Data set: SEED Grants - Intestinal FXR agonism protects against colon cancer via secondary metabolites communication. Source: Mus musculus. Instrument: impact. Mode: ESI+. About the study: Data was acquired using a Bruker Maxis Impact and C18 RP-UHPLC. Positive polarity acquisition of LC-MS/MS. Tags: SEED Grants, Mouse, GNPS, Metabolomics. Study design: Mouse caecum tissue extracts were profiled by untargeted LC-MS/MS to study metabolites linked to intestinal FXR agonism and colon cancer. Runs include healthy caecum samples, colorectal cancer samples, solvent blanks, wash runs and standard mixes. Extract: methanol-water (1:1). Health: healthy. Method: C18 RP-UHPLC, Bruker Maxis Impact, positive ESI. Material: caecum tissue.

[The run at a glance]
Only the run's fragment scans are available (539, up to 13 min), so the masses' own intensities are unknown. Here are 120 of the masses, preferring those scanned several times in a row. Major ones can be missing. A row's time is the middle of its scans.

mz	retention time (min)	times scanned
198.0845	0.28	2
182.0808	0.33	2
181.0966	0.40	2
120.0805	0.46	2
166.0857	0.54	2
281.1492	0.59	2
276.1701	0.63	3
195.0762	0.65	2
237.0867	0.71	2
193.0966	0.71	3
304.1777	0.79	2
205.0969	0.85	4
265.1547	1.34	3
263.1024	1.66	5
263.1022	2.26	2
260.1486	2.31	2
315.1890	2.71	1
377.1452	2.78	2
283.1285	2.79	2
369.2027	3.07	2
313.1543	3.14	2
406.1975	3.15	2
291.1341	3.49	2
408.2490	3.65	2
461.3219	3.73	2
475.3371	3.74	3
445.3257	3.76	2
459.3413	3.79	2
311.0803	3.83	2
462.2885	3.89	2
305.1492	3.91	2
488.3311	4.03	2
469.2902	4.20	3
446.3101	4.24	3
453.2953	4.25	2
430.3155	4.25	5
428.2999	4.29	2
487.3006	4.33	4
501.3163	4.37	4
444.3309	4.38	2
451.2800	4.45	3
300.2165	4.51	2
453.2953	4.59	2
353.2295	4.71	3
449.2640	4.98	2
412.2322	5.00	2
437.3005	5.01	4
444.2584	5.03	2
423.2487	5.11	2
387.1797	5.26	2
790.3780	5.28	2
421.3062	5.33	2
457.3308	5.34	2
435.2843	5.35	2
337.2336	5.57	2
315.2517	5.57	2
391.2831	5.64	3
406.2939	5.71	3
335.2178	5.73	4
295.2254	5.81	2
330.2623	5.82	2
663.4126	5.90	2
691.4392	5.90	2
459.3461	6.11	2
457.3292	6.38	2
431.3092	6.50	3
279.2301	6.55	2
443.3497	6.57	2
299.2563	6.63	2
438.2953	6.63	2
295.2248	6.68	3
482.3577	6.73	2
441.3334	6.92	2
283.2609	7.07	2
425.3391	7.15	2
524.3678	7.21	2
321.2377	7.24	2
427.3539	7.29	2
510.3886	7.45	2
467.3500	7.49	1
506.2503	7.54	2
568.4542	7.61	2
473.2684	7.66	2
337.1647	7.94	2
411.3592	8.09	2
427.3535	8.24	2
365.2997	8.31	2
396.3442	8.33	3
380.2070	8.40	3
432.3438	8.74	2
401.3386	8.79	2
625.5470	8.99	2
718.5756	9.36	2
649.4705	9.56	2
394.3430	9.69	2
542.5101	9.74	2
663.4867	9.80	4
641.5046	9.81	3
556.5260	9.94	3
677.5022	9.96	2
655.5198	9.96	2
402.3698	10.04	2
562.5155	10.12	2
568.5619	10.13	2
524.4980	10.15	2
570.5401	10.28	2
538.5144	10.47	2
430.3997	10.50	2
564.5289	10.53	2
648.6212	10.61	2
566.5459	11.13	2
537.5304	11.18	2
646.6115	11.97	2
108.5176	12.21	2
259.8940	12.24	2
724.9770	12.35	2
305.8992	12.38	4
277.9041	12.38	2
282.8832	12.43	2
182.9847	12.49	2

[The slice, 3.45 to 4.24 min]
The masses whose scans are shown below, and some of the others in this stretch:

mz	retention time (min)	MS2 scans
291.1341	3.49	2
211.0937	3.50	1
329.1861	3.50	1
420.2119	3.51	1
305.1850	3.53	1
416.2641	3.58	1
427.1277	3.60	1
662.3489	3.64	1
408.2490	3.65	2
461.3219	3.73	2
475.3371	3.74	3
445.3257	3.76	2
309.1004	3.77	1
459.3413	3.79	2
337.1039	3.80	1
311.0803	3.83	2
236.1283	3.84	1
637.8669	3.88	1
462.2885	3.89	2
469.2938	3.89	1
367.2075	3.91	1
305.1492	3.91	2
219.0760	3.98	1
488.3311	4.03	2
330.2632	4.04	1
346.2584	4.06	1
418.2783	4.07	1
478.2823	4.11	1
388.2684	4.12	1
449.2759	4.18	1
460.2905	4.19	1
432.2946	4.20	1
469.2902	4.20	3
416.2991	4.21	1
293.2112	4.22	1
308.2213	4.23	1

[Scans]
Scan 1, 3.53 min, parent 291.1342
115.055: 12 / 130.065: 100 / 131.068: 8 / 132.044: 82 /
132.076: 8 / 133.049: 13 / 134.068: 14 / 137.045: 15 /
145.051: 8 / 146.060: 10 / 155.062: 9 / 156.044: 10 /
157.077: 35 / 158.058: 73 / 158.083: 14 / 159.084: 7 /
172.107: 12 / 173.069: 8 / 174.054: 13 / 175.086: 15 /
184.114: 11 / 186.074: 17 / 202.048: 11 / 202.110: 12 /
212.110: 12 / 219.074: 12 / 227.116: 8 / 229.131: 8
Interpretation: Tentative composition C15H19N2O4+. This scan alone may not settle the call.
Fragment ions:
  m/z 229.131 C14H17N2O+ (loss of CH2O3)
  m/z 227.116 C14H15N2O+ (loss of CH2O2 + H2O)
  m/z 219.074 C11H11N2O3+ (loss of C4H8O)
  m/z 202.048 C11H8NO3+ (loss of C4H11NO)
  m/z 186.074 C8H12NO4+
  m/z 175.086 C10H11N2O+
  m/z 174.054 C10H8NO2+
  m/z 173.069 C10H9N2O+
  m/z 158.058 C10H8NO+
  m/z 156.044 C10H6NO+
  m/z 146.060 C9H8NO+
  m/z 132.044 C8H6NO+
  m/z 130.065 C9H8N+
  m/z 115.055 C9H7+

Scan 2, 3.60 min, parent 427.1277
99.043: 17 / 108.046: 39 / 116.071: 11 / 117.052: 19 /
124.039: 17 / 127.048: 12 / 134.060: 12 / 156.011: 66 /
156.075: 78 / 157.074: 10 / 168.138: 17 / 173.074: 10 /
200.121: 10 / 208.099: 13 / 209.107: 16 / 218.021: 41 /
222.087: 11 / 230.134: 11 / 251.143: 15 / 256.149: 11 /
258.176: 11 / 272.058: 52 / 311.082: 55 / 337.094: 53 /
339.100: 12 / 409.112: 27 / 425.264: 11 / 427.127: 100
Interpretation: Likely formula C17H22N4O7S ([M+H]+, ion C17H23N4O7S+).
Fragment ions:
  m/z 427.127 precursor
  m/z 311.082 C12H15N4O4S+
  m/z 272.058 C11H14NO5S+
  m/z 222.087 C10H12N3O3+
  m/z 218.021 C6H8N3O4S+
  m/z 208.099 C8H18NO3S+
  m/z 200.121 C9H18N3S+
  m/z 173.074 C7H13N2OS+
  m/z 168.138 C10H18NO+
  m/z 157.074 C10H9N2+
  m/z 156.075 C6H10N3O2+
  m/z 156.011 C6H6NO2S+
  m/z 134.060 C8H8NO+
  m/z 127.048 C5H7N2O2+
  m/z 124.039 C6H6NO2+
  m/z 116.071 C5H10NO2+
  m/z 99.043 C5H7O2+

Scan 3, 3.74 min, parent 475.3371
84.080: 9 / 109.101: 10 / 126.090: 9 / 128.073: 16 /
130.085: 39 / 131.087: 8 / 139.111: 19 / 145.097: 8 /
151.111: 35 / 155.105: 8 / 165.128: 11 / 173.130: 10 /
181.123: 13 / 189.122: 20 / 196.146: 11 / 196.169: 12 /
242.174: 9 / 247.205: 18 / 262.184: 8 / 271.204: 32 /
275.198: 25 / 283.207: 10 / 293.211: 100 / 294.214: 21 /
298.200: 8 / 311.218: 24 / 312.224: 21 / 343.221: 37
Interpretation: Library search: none. No confident formula. Fragments with one fitting formula: 165.128 C11H17O+, 109.101 C8H13+, 84.080 C5H10N+.

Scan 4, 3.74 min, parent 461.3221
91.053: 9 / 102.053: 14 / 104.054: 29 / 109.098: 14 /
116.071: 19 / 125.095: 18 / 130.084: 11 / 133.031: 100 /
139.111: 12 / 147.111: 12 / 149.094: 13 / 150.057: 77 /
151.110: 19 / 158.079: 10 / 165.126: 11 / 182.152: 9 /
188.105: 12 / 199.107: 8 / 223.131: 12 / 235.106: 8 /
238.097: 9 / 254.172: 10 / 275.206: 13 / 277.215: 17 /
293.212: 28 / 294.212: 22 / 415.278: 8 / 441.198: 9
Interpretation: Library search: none. No confident formula. Fragments with one fitting formula: 147.111 C6H15N2O2+, 116.071 C5H10NO2+.

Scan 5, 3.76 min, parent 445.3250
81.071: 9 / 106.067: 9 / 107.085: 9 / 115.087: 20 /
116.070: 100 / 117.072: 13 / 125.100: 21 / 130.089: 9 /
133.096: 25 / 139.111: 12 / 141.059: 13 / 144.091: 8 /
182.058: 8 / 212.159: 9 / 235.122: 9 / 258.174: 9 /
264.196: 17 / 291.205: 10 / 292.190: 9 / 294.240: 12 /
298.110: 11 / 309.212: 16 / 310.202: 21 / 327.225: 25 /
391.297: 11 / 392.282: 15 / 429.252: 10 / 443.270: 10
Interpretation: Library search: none. No confident formula. Fragments with one fitting formula: 116.070 C5H10NO2+, 115.087 C5H11N2O+, 107.085 C8H11+.

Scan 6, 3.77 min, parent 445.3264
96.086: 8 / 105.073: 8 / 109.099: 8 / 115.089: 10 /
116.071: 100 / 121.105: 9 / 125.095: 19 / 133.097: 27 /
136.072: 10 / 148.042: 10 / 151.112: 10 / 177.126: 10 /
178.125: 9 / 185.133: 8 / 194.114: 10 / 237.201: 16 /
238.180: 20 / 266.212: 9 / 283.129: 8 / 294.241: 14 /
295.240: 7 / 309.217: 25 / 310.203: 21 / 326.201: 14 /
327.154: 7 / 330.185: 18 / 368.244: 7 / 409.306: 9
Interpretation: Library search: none. No confident formula. Fragments with one fitting formula: 151.112 C10H15O+, 116.071 C5H10NO2+.

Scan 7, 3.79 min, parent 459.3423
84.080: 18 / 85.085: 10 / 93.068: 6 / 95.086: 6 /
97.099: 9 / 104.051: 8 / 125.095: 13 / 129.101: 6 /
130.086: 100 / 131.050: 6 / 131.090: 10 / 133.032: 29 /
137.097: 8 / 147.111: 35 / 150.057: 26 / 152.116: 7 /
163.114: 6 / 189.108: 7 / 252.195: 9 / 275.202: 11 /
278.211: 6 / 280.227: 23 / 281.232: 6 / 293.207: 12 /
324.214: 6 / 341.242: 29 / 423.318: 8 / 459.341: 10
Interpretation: Likely formula C24H46N2O6 ([M+H]+, ion C24H47N2O6+). This scan alone may not settle the call.
Fragment ions:
  m/z 459.341 precursor
  m/z 423.318 C24H43N2O4+ (loss of 2 H2O)
  m/z 341.242 C18H33N2O4+
  m/z 293.207 C13H29N2O5+
  m/z 280.227 C17H30NO2+
  m/z 252.195 C15H26NO2+
  m/z 147.111 C6H15N2O2+
  m/z 130.086 C6H12NO2+
  m/z 129.101 C6H13N2O+
  m/z 125.095 C8H13O+
  m/z 95.086 C7H11+
  m/z 93.068 C7H9+
  m/z 84.080 C5H10N+

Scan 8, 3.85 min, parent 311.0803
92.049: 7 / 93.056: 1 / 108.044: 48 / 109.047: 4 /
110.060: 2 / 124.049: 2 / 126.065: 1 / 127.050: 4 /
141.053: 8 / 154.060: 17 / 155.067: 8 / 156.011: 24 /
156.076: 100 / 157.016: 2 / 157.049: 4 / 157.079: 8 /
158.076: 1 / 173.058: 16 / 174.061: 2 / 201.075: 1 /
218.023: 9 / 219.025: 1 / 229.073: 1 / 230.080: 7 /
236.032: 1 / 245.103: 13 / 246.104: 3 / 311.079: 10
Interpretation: [M+H]+ of C12H14N4O4S, probably Sulfadimethoxine, COc1cc(NS(=O)(=O)c2ccc(N)cc2)nc(OC)n1.
Candidates for C12H14N4O4S [M+H]+, with the chance of each:
  Sulfadimethoxine, COc1cc(NS(=O)(=O)c2ccc(N)cc2)nc(OC)n1, p=78%
  sulphamoprine, COc1cc(OC)nc(NS(=O)(=O)c2ccc(N)cc2)n1, p=9%
  Sulfadoxine, COc1ncnc(NS(=O)(=O)c2ccc(N)cc2)c1OC, p=5%
  other, p=8%
Fragment ions:
  m/z 311.079 precursor
  m/z 245.103 C12H13N4O2+ (loss of H2O2S)
  m/z 218.023 C6H8N3O4S+ (*S(=O)(=O)Nc1cc(OC)nc(OC)n1)
  m/z 156.076 C6H10N3O2+ (*Nc1cc(OC)nc(OC)n1)
  m/z 156.011 C6H6NO2S+ (*S(=O)(=O)c1ccc(N)cc1)
  m/z 154.060 C6H8N3O2+ (*Nc1cc(OC)nc(OC)n1)
  m/z 141.053 C7H9O3+
  m/z 108.044 C6H6NO+
  m/z 92.049 C6H6N+ (*c1ccc(N)cc1)

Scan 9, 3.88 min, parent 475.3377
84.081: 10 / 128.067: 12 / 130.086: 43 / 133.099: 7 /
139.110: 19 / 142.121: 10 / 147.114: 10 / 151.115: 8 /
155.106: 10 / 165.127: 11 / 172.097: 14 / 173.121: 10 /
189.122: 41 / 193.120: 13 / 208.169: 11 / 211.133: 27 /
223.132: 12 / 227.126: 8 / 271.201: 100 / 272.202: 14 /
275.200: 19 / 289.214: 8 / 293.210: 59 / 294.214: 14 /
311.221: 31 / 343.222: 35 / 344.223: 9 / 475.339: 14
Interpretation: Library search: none. No confident formula. Fragments with one fitting formula: 84.081 C5H10N+.

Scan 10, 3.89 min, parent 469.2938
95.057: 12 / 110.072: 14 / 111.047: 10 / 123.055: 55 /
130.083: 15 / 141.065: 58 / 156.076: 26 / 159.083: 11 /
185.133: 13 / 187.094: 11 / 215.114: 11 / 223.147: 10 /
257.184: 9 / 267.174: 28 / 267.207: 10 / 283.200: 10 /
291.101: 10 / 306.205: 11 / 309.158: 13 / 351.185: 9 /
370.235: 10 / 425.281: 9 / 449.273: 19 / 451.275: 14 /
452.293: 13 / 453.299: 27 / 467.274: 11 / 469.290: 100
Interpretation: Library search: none. No confident formula.

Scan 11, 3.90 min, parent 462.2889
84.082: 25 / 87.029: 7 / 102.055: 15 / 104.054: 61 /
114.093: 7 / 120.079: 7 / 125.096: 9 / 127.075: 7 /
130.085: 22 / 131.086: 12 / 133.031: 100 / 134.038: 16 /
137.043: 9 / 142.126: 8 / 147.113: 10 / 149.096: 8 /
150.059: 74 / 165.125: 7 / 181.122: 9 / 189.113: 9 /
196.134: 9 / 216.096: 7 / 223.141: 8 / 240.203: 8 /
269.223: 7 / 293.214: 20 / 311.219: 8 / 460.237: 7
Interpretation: Tentative composition C23H44NO6S+. This scan alone may not settle the call.
Fragment ions:
  m/z 311.219 C18H31O4+
  m/z 293.214 C15H33O3S+
  m/z 269.223 C20H29+
  m/z 181.122 C11H17O2+
  m/z 165.125 C11H17O+
  m/z 150.059 C5H12NO2S+
  m/z 149.096 C10H13O+
  m/z 137.043 C4H9O5+
  m/z 133.031 C5H9O2S+
  m/z 130.085 C6H12NO2+
  m/z 127.075 C7H11O2+
  m/z 125.096 C8H13O+
  m/z 120.079 C8H10N+
  m/z 104.054 C4H10NS+
  m/z 102.055 C4H8NO2+

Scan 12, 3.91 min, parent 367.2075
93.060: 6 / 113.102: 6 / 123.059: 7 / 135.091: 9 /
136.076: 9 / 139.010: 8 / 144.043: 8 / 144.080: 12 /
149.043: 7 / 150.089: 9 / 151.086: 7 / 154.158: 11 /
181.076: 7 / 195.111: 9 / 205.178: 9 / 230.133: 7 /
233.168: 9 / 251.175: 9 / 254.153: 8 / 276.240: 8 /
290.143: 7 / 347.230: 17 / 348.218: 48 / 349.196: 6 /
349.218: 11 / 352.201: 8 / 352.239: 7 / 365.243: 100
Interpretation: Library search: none. No confident formula. Fragments with one fitting formula: 154.158 C10H20N+.

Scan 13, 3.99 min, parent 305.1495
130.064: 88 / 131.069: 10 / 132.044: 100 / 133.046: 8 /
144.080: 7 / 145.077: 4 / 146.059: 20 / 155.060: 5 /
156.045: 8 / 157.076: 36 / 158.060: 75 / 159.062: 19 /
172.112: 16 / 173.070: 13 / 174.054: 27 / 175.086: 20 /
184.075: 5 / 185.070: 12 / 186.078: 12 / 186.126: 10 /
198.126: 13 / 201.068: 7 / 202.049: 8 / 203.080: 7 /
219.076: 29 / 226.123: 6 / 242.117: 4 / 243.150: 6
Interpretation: Likely formula C16H20N2O4 ([M+H]+, ion C16H21N2O4+).
Fragment ions:
  m/z 243.150 C15H19N2O+ (loss of CH2O3)
  m/z 242.117 C15H16NO2+ (loss of CH5NO2)
  m/z 226.123 C15H16NO+ (loss of CH5NO3)
  m/z 219.076 C11H11N2O3+ (loss of C5H10O)
  m/z 203.080 C11H11N2O2+
  m/z 202.049 C11H8NO3+
  m/z 198.126 C14H16N+
  m/z 186.126 C13H16N+
  m/z 185.070 C11H9N2O+
  m/z 184.075 C12H10NO+
  m/z 175.086 C10H11N2O+
  m/z 174.054 C10H8NO2+
  m/z 173.070 C10H9N2O+
  m/z 172.112 C12H14N+
  m/z 158.060 C10H8NO+
  m/z 157.076 C10H9N2+
  m/z 155.060 C10H7N2+
  m/z 146.059 C9H8NO+
  m/z 144.080 C10H10N+
  m/z 132.044 C8H6NO+
  m/z 130.064 C9H8N+

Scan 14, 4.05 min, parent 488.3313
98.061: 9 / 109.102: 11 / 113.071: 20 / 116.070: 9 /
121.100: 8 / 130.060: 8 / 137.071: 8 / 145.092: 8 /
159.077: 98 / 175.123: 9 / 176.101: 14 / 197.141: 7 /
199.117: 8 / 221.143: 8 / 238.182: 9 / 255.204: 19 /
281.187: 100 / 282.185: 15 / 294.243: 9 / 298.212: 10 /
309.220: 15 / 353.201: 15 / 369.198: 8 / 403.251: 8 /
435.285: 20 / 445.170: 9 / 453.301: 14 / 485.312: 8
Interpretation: Tentative composition C29H46NO5+. This scan alone may not settle the call.
Fragment ions:
  m/z 453.301 C29H41O4+ (loss of H2O + NH3)
  m/z 435.285 C29H39O3+ (loss of 2 H2O + NH3)
  m/z 309.220 C22H29O+
  m/z 294.243 C18H32NO2+
  m/z 282.185 C19H24NO+
  m/z 281.187 C20H25O+
  m/z 121.100 C9H13+
  m/z 116.070 C5H10NO2+
  m/z 109.102 C8H13+

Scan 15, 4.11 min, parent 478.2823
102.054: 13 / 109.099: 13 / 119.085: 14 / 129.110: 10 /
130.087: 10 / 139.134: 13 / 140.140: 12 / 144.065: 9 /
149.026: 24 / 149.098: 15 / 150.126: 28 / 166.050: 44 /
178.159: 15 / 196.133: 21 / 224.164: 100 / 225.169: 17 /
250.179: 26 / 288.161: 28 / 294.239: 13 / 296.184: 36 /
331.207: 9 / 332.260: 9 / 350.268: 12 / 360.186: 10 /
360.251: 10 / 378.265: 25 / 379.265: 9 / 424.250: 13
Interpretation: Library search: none. Ranked ion formulas (unconfirmed): C23H44NO7S+ 0.18. Precursor loses 3 H2O to 424.250. Fragments with one fitting formula: 144.065 C6H10NO3+, 119.085 C9H11+, 102.054 C4H8NO2+.

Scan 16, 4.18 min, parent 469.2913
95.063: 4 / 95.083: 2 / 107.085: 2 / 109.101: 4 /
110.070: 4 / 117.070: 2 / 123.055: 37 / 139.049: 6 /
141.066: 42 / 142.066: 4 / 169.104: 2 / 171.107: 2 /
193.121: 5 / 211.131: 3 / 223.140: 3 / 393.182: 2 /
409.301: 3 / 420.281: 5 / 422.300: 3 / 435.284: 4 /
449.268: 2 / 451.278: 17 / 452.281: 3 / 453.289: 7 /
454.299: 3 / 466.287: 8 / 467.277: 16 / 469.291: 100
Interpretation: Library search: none. No confident formula. Precursor loses H2O to 451.278. Fragments with one fitting formula: 142.066 C10H8N+, 109.101 C8H13+, 107.085 C8H11+.

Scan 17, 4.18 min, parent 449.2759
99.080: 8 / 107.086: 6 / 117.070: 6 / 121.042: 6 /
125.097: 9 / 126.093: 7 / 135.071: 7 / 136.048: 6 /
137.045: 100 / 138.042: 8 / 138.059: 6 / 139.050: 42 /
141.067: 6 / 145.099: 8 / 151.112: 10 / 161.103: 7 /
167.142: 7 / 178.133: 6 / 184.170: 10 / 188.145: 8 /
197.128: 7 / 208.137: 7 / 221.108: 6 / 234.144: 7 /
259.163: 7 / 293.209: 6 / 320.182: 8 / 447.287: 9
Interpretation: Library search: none. No confident formula. Fragments with one fitting formula: 125.097 C8H13O+, 117.070 C9H9+, 107.086 C8H11+.

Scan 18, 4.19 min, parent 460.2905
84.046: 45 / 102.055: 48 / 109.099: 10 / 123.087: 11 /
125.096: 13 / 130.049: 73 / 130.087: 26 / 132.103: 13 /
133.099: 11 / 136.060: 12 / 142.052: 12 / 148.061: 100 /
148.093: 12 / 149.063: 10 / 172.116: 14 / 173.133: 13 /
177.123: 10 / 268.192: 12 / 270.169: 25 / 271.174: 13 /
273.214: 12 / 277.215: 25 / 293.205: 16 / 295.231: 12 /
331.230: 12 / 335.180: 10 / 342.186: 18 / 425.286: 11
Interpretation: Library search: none. No confident formula. Fragments with one fitting formula: 130.087 C6H12NO2+, 102.055 C4H8NO2+.

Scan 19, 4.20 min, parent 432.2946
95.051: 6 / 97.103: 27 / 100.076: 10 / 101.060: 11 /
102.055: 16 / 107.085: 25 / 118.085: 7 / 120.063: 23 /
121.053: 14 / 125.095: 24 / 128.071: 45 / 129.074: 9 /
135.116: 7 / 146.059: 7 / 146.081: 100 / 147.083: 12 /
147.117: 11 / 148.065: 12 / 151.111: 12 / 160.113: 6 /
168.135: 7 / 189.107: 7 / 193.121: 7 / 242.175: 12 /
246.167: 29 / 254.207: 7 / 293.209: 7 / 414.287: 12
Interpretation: Tentative composition C22H42NO7+.
Fragment ions:
  m/z 246.167 C12H24NO4+
  m/z 242.175 C13H24NO3+
  m/z 193.121 C12H17O2+
  m/z 151.111 C10H15O+
  m/z 147.117 C11H15+
  m/z 146.081 C6H12NO3+
  m/z 146.059 C9H8NO+
  m/z 135.116 C10H15+
  m/z 128.071 C6H10NO2+
  m/z 125.095 C8H13O+
  m/z 118.085 C5H12NO2+
  m/z 107.085 C8H11+
  m/z 102.055 C4H8NO2+
  m/z 101.060 C5H9O2+
  m/z 100.076 C5H10NO+

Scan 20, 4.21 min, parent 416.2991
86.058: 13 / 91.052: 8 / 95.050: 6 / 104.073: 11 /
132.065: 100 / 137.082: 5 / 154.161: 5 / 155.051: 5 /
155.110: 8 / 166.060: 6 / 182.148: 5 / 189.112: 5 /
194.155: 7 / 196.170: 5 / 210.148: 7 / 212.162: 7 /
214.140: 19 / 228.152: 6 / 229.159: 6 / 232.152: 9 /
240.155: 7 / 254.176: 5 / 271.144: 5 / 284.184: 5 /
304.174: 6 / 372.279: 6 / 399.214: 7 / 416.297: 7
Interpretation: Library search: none. No confident formula. Fragments with one fitting formula: 132.065 C5H10NO3+, 95.050 C6H7O+.

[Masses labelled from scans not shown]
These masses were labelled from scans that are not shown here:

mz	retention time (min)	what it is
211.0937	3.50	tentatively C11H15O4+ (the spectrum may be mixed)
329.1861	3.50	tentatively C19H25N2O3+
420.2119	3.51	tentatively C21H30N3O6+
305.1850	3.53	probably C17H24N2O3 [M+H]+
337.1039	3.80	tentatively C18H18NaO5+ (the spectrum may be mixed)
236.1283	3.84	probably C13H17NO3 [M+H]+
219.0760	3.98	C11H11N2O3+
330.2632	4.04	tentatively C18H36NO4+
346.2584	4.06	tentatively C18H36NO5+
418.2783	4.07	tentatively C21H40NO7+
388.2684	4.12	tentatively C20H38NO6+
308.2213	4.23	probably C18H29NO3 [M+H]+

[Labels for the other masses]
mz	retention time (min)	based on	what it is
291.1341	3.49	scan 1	tentatively C15H19N2O4+
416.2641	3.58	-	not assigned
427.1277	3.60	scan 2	probably C17H22N4O7S [M+H]+
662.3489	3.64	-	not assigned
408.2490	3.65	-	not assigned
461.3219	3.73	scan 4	not assigned
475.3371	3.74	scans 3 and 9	not assigned
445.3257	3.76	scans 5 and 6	not assigned
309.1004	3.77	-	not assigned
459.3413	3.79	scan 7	probably C24H46N2O6 [M+H]+
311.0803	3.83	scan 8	likely Sulfadimethoxine, C12H14N4O4S [M+H]+, often an added standard
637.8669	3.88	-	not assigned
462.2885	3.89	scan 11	tentatively C23H44NO6S+
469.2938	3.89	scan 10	not assigned
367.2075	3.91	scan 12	not assigned
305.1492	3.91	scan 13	probably C16H20N2O4 [M+H]+
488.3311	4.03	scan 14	tentatively C29H46NO5+
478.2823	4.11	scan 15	not assigned
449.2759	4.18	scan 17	not assigned
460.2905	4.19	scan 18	not assigned
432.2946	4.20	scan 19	tentatively C22H42NO7+
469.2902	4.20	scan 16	not assigned
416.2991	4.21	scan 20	not assigned
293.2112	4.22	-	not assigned